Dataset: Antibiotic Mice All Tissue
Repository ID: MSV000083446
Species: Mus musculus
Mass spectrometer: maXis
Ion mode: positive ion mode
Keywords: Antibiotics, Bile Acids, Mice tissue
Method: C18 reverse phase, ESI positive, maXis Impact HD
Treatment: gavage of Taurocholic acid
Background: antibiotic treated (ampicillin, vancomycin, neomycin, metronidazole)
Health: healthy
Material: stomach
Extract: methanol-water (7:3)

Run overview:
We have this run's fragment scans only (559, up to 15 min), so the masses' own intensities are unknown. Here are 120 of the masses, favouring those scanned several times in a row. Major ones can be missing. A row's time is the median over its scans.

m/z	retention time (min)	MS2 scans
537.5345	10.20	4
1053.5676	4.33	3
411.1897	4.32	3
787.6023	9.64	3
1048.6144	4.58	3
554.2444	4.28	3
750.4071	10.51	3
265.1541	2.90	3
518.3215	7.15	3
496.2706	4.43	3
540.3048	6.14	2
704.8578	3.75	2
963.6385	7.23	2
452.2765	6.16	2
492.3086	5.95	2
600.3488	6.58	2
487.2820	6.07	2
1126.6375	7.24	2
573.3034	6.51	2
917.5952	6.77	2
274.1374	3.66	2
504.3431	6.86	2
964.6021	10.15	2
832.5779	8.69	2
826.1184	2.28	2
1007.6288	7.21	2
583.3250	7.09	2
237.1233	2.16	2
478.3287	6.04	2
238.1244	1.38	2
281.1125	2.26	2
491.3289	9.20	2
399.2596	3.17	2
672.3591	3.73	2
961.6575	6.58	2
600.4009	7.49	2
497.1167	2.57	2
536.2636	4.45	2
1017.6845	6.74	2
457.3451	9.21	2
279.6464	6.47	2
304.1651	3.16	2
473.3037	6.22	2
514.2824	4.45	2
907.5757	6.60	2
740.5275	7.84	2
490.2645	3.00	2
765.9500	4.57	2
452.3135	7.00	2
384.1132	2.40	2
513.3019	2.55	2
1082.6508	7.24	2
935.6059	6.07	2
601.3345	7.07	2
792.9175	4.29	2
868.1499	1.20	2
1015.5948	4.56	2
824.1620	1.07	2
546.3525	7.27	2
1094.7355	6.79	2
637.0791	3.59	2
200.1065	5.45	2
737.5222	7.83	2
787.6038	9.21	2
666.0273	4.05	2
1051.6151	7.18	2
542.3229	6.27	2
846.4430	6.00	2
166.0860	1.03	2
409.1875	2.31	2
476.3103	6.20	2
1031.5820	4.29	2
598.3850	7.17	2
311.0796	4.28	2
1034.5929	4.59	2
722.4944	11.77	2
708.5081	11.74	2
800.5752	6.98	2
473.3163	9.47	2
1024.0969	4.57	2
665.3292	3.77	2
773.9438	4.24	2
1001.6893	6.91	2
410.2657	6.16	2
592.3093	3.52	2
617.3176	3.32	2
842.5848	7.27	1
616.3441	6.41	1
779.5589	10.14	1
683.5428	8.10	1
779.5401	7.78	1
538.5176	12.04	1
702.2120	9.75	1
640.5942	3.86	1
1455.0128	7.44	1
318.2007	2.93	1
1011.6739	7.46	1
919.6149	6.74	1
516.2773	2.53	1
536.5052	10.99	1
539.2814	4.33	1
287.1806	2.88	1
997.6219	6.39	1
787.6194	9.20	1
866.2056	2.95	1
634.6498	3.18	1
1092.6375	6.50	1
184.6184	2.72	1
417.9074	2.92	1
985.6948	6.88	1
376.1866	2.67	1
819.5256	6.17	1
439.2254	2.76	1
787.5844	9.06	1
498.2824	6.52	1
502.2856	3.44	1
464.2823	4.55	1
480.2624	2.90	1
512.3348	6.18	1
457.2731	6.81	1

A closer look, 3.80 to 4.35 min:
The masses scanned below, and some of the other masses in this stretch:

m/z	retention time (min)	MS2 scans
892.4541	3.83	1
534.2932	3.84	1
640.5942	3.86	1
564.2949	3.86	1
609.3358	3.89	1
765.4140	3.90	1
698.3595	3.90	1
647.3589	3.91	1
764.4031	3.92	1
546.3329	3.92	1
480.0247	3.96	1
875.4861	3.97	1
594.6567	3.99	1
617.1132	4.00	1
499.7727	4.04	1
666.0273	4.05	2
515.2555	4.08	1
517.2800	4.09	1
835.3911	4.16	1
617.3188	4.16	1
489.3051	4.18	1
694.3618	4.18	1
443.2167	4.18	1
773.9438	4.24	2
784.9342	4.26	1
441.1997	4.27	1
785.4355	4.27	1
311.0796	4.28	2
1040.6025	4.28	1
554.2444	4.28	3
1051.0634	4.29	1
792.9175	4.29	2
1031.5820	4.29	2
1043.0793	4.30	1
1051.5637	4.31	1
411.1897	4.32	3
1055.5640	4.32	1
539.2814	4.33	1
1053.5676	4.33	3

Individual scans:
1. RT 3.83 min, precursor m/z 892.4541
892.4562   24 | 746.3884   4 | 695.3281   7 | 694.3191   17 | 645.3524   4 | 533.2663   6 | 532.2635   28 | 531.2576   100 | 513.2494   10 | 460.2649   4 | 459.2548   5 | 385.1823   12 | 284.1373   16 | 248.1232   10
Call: Likely CC(C)C(N)C(=O)NC(C(=O)NC(Cc1ccc(O)cc1)C(=O)N1CCCC1C(=O)NC(Cc1c[nH]c2ccccc12)C(=O)NC(C(=O)NC(CCC(N)=O)C(=O)O)C(C)O)C(C)C or a close isomer (C44H61N9O11, [M+H]+). (p = 0.75) Likely class: Polypeptides.

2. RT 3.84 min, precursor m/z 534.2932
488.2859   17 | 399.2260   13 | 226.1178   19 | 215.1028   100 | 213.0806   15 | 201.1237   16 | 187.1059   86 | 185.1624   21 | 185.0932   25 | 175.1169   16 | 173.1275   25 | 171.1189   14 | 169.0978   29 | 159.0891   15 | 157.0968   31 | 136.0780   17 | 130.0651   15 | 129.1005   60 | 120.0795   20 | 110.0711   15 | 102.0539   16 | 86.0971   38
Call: Neutral losses: CH2O2 to 488.2859. Small ions: 130.0651 C9H8N+, 102.0539 C4H8NO2+, 86.0971 C5H12N+. Often a marker: 130.0651 (indole methylene), 86.0971 (leucine or isoleucine immonium); isomers are possible.

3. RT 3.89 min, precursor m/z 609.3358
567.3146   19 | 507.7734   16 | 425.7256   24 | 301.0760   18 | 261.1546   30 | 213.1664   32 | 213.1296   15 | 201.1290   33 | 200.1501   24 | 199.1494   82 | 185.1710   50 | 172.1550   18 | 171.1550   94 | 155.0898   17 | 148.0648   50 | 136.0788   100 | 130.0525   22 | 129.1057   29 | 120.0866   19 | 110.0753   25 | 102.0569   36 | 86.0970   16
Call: Small ions: 86.0970 C5H12N+. Often a marker: 86.0970 (leucine or isoleucine immonium); isomers are possible.

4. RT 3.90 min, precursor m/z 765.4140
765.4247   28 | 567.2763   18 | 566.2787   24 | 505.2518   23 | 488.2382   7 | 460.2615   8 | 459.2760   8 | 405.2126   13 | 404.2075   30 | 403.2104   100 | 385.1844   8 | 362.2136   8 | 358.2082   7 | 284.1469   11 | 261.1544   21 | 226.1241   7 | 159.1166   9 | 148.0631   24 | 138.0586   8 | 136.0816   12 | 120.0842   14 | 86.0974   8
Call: Small ions: 159.1166 C12H15+, 86.0974 C5H12N+.

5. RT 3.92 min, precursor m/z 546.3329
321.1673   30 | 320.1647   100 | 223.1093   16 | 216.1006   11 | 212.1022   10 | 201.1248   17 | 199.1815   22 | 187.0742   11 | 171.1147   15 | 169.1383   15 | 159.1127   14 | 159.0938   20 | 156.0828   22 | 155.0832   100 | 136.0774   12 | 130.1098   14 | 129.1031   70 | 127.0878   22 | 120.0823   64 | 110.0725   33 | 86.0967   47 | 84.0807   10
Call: Small ions: 129.1031 C6H13N2O+, 86.0967 C5H12N+, 84.0807 C5H10N+. Often a marker: 86.0967 (leucine or isoleucine immonium); isomers are possible.

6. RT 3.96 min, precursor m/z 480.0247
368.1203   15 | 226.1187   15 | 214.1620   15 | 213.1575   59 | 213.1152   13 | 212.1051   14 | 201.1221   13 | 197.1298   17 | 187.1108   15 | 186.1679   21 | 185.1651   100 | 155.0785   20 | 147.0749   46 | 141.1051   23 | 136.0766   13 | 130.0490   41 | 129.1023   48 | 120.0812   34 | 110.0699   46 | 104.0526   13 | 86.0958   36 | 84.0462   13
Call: Small ions: 147.0749 C5H11N2O3+, 120.0812 C8H10N+, 86.0958 C5H12N+. Often a marker: 120.0812 (phenylalanine immonium), 86.0958 (leucine or isoleucine immonium); isomers are possible.

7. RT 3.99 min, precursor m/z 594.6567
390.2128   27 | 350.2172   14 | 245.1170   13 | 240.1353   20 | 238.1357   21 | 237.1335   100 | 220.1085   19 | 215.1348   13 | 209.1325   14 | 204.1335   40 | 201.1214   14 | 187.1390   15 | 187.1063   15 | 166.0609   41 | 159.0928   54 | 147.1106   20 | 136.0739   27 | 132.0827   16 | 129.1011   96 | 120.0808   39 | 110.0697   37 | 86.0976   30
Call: Small ions: 120.0808 C8H10N+, 86.0976 C5H12N+. Often a marker: 120.0808 (phenylalanine immonium), 86.0976 (leucine or isoleucine immonium); isomers are possible.

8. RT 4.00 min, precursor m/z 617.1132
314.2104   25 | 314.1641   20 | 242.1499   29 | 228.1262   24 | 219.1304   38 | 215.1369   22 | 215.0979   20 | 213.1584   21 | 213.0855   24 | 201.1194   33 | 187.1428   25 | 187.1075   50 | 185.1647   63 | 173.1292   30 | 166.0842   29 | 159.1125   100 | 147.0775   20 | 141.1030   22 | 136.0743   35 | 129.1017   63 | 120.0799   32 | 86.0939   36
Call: Small ions: 141.1030 C7H13N2O+.

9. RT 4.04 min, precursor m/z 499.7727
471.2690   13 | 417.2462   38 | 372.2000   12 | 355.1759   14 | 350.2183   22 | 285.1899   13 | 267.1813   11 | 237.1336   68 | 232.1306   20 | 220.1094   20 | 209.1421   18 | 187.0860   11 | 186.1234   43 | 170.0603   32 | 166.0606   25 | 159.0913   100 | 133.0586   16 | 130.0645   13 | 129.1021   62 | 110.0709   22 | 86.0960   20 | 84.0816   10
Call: Small ions: 86.0960 C5H12N+, 84.0816 C5H10N+. Often a marker: 86.0960 (leucine or isoleucine immonium); isomers are possible.

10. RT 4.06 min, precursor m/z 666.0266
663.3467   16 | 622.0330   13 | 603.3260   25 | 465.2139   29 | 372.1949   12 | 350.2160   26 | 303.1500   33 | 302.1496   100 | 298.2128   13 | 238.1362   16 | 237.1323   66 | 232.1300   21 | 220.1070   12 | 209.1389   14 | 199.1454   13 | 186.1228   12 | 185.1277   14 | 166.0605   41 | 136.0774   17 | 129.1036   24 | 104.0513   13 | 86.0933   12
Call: Neutral losses: CO2 to 622.0330.

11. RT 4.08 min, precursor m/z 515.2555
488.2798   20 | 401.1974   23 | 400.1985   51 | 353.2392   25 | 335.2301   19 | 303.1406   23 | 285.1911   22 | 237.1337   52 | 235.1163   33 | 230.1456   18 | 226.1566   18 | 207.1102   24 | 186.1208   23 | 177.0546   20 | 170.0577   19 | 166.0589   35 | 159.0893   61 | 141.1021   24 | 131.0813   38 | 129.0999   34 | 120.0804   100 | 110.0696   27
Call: Small ions: 120.0804 C8H10N+. Often a marker: 120.0804 (phenylalanine immonium); isomers are possible.

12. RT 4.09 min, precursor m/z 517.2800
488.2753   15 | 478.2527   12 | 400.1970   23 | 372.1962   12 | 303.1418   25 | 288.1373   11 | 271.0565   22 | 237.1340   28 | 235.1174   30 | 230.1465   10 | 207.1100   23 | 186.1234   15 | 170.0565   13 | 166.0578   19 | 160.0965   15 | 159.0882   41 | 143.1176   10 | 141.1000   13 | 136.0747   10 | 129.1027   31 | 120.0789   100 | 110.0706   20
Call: No confident match or formula.

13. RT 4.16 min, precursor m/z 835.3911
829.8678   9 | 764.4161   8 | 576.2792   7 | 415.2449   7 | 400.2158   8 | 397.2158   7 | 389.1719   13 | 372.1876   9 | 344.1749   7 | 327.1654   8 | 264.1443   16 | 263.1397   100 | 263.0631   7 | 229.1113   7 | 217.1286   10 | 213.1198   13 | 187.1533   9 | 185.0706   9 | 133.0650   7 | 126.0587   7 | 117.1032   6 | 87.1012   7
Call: Small ions: 117.1032 C5H13N2O+.

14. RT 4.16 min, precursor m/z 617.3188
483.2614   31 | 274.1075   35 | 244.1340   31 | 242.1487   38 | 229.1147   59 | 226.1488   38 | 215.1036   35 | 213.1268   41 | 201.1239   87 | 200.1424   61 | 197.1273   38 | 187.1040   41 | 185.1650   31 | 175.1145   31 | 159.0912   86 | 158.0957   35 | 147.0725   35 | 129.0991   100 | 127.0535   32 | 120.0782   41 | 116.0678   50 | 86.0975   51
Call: Small ions: 86.0975 C5H12N+. Often a marker: 86.0975 (leucine or isoleucine immonium); isomers are possible.

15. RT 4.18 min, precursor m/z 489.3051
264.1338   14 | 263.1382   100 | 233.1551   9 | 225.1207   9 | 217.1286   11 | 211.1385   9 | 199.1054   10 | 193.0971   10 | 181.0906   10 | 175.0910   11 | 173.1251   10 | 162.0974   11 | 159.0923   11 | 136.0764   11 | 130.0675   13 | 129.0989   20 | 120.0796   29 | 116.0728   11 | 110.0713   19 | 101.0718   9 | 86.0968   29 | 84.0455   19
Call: Likely formula C26H40N4O5 ([M+H]+, ion C26H41N4O5+). (p = 0.92) Likely class: Polypeptides. A better scan would help confirm this.

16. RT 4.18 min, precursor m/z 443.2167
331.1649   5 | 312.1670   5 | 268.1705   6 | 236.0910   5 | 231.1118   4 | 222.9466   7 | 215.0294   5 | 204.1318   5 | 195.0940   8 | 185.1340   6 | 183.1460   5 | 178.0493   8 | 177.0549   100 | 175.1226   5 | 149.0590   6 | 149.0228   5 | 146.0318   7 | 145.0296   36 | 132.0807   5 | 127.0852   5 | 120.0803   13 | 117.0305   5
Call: Assigned product ions: 178.0493 C9H8NO3+, 177.0549 C10H9O3+, 149.0590 C9H9O2+, 120.0803 C8H10N+. Best ion formula, uncertain: C24H31N2O6+. (p = 0.77)

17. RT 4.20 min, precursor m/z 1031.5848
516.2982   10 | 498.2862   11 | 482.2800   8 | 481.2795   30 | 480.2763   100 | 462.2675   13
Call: The ion is C52H91N2O14S2+. (p = 1.00) Likely class: Steroids and steroid derivatives.

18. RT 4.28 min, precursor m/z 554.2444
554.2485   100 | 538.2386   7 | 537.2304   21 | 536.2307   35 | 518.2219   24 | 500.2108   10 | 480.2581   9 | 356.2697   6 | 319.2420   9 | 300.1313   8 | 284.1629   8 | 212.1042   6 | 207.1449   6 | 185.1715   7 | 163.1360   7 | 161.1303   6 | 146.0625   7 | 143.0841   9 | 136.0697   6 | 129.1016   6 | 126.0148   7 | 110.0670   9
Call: Neutral losses: H2O to 536.2307, 2 H2O to 518.2219, 3 H2O to 500.2108.

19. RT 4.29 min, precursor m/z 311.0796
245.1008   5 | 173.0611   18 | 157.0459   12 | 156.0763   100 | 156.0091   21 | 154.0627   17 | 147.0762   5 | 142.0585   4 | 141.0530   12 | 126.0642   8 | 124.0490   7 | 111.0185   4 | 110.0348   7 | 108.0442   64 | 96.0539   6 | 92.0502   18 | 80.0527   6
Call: Assigned ions: 156.0763 C6H10N3O2+, 124.0490 C5H6N3O+, 108.0442 C6H6NO+, 92.0502 C6H6N+. Tentative: Sulfadimethoxine (C12H14N4O4S, [M+H]+), COc1cc(NS(=O)(=O)c2ccc(N)cc2)nc(OC)n1, or a close isomer. The isomer Sulfadoxine (COc1ncnc(NS(=O)(=O)c2ccc(N)cc2)c1OC) fits about as well. Belongs to Benzene and substituted derivatives.

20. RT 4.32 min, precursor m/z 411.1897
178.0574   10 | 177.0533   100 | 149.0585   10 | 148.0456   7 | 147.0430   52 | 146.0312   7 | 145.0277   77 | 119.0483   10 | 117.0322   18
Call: Assigned ions: 177.0533 C10H9O3+, 145.0277 C9H5O2+. Likely COc1cc(C=CC(=O)NCCCCNC(=O)C=Cc2ccc(O)cc2)ccc1O (C23H26N2O5, [M+H]+). (p = 0.79). Likely class: Cinnamic acids and derivatives.
Ranked candidates for C23H26N2O5 [M+H]+: COc1cc(C=CC(=O)NCCCCNC(=O)C=Cc2ccc(O)cc2)ccc1O 0.79 | none of these 0.21

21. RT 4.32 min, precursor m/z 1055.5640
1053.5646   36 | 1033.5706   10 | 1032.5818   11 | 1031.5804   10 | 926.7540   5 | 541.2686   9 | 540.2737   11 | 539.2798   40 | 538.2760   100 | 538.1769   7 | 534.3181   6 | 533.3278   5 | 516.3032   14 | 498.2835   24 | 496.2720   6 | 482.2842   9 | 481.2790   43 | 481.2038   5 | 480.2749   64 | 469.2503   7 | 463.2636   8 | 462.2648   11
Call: Best ion formula, uncertain: C52H90N2NaO14S2+. The selected precursor is its M+2 isotope peak. (p = 0.59)

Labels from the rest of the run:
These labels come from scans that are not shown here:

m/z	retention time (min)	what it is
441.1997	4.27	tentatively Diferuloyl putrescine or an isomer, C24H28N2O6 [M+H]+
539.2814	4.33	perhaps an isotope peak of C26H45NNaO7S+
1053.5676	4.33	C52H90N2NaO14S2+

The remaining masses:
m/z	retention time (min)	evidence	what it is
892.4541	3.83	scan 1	likely CC(C)C(N)C(=O)NC(C(=O)NC(Cc1ccc(O)cc1)C(=O)N1CCCC1C(=O)NC(Cc1c[nH]c2ccccc12)C(=O)NC(C(=O)NC(CCC(N)=O)C(=O)O)C(C)O)C(C)C or an isomer, C44H61N9O11 [M+H]+
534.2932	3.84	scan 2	no label
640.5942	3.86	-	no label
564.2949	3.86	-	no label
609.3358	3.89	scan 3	no label
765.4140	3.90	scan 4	no label
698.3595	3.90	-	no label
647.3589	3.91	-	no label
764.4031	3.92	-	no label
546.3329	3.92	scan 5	no label
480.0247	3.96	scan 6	no label
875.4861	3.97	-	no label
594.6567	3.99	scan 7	no label
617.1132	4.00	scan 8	no label
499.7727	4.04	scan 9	no label
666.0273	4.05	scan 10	no label
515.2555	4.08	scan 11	no label
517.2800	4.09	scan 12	no label
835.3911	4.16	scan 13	no label
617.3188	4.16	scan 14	no label
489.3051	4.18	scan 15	probably C26H40N4O5 [M+H]+
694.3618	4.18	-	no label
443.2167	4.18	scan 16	tentatively C24H31N2O6+
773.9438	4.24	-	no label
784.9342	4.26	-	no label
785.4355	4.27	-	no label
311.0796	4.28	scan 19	tentatively Sulfadimethoxine or an isomer, C12H14N4O4S [M+H]+, often an added standard
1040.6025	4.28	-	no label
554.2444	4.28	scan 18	no label
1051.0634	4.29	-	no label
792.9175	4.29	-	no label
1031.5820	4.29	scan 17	C52H91N2O14S2+
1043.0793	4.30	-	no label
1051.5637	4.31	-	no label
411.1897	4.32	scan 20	likely COc1cc(C=CC(=O)NCCCCNC(=O)C=Cc2ccc(O)cc2)ccc1O, C23H26N2O5 [M+H]+
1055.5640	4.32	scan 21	perhaps an isotope peak of C52H90N2NaO14S2+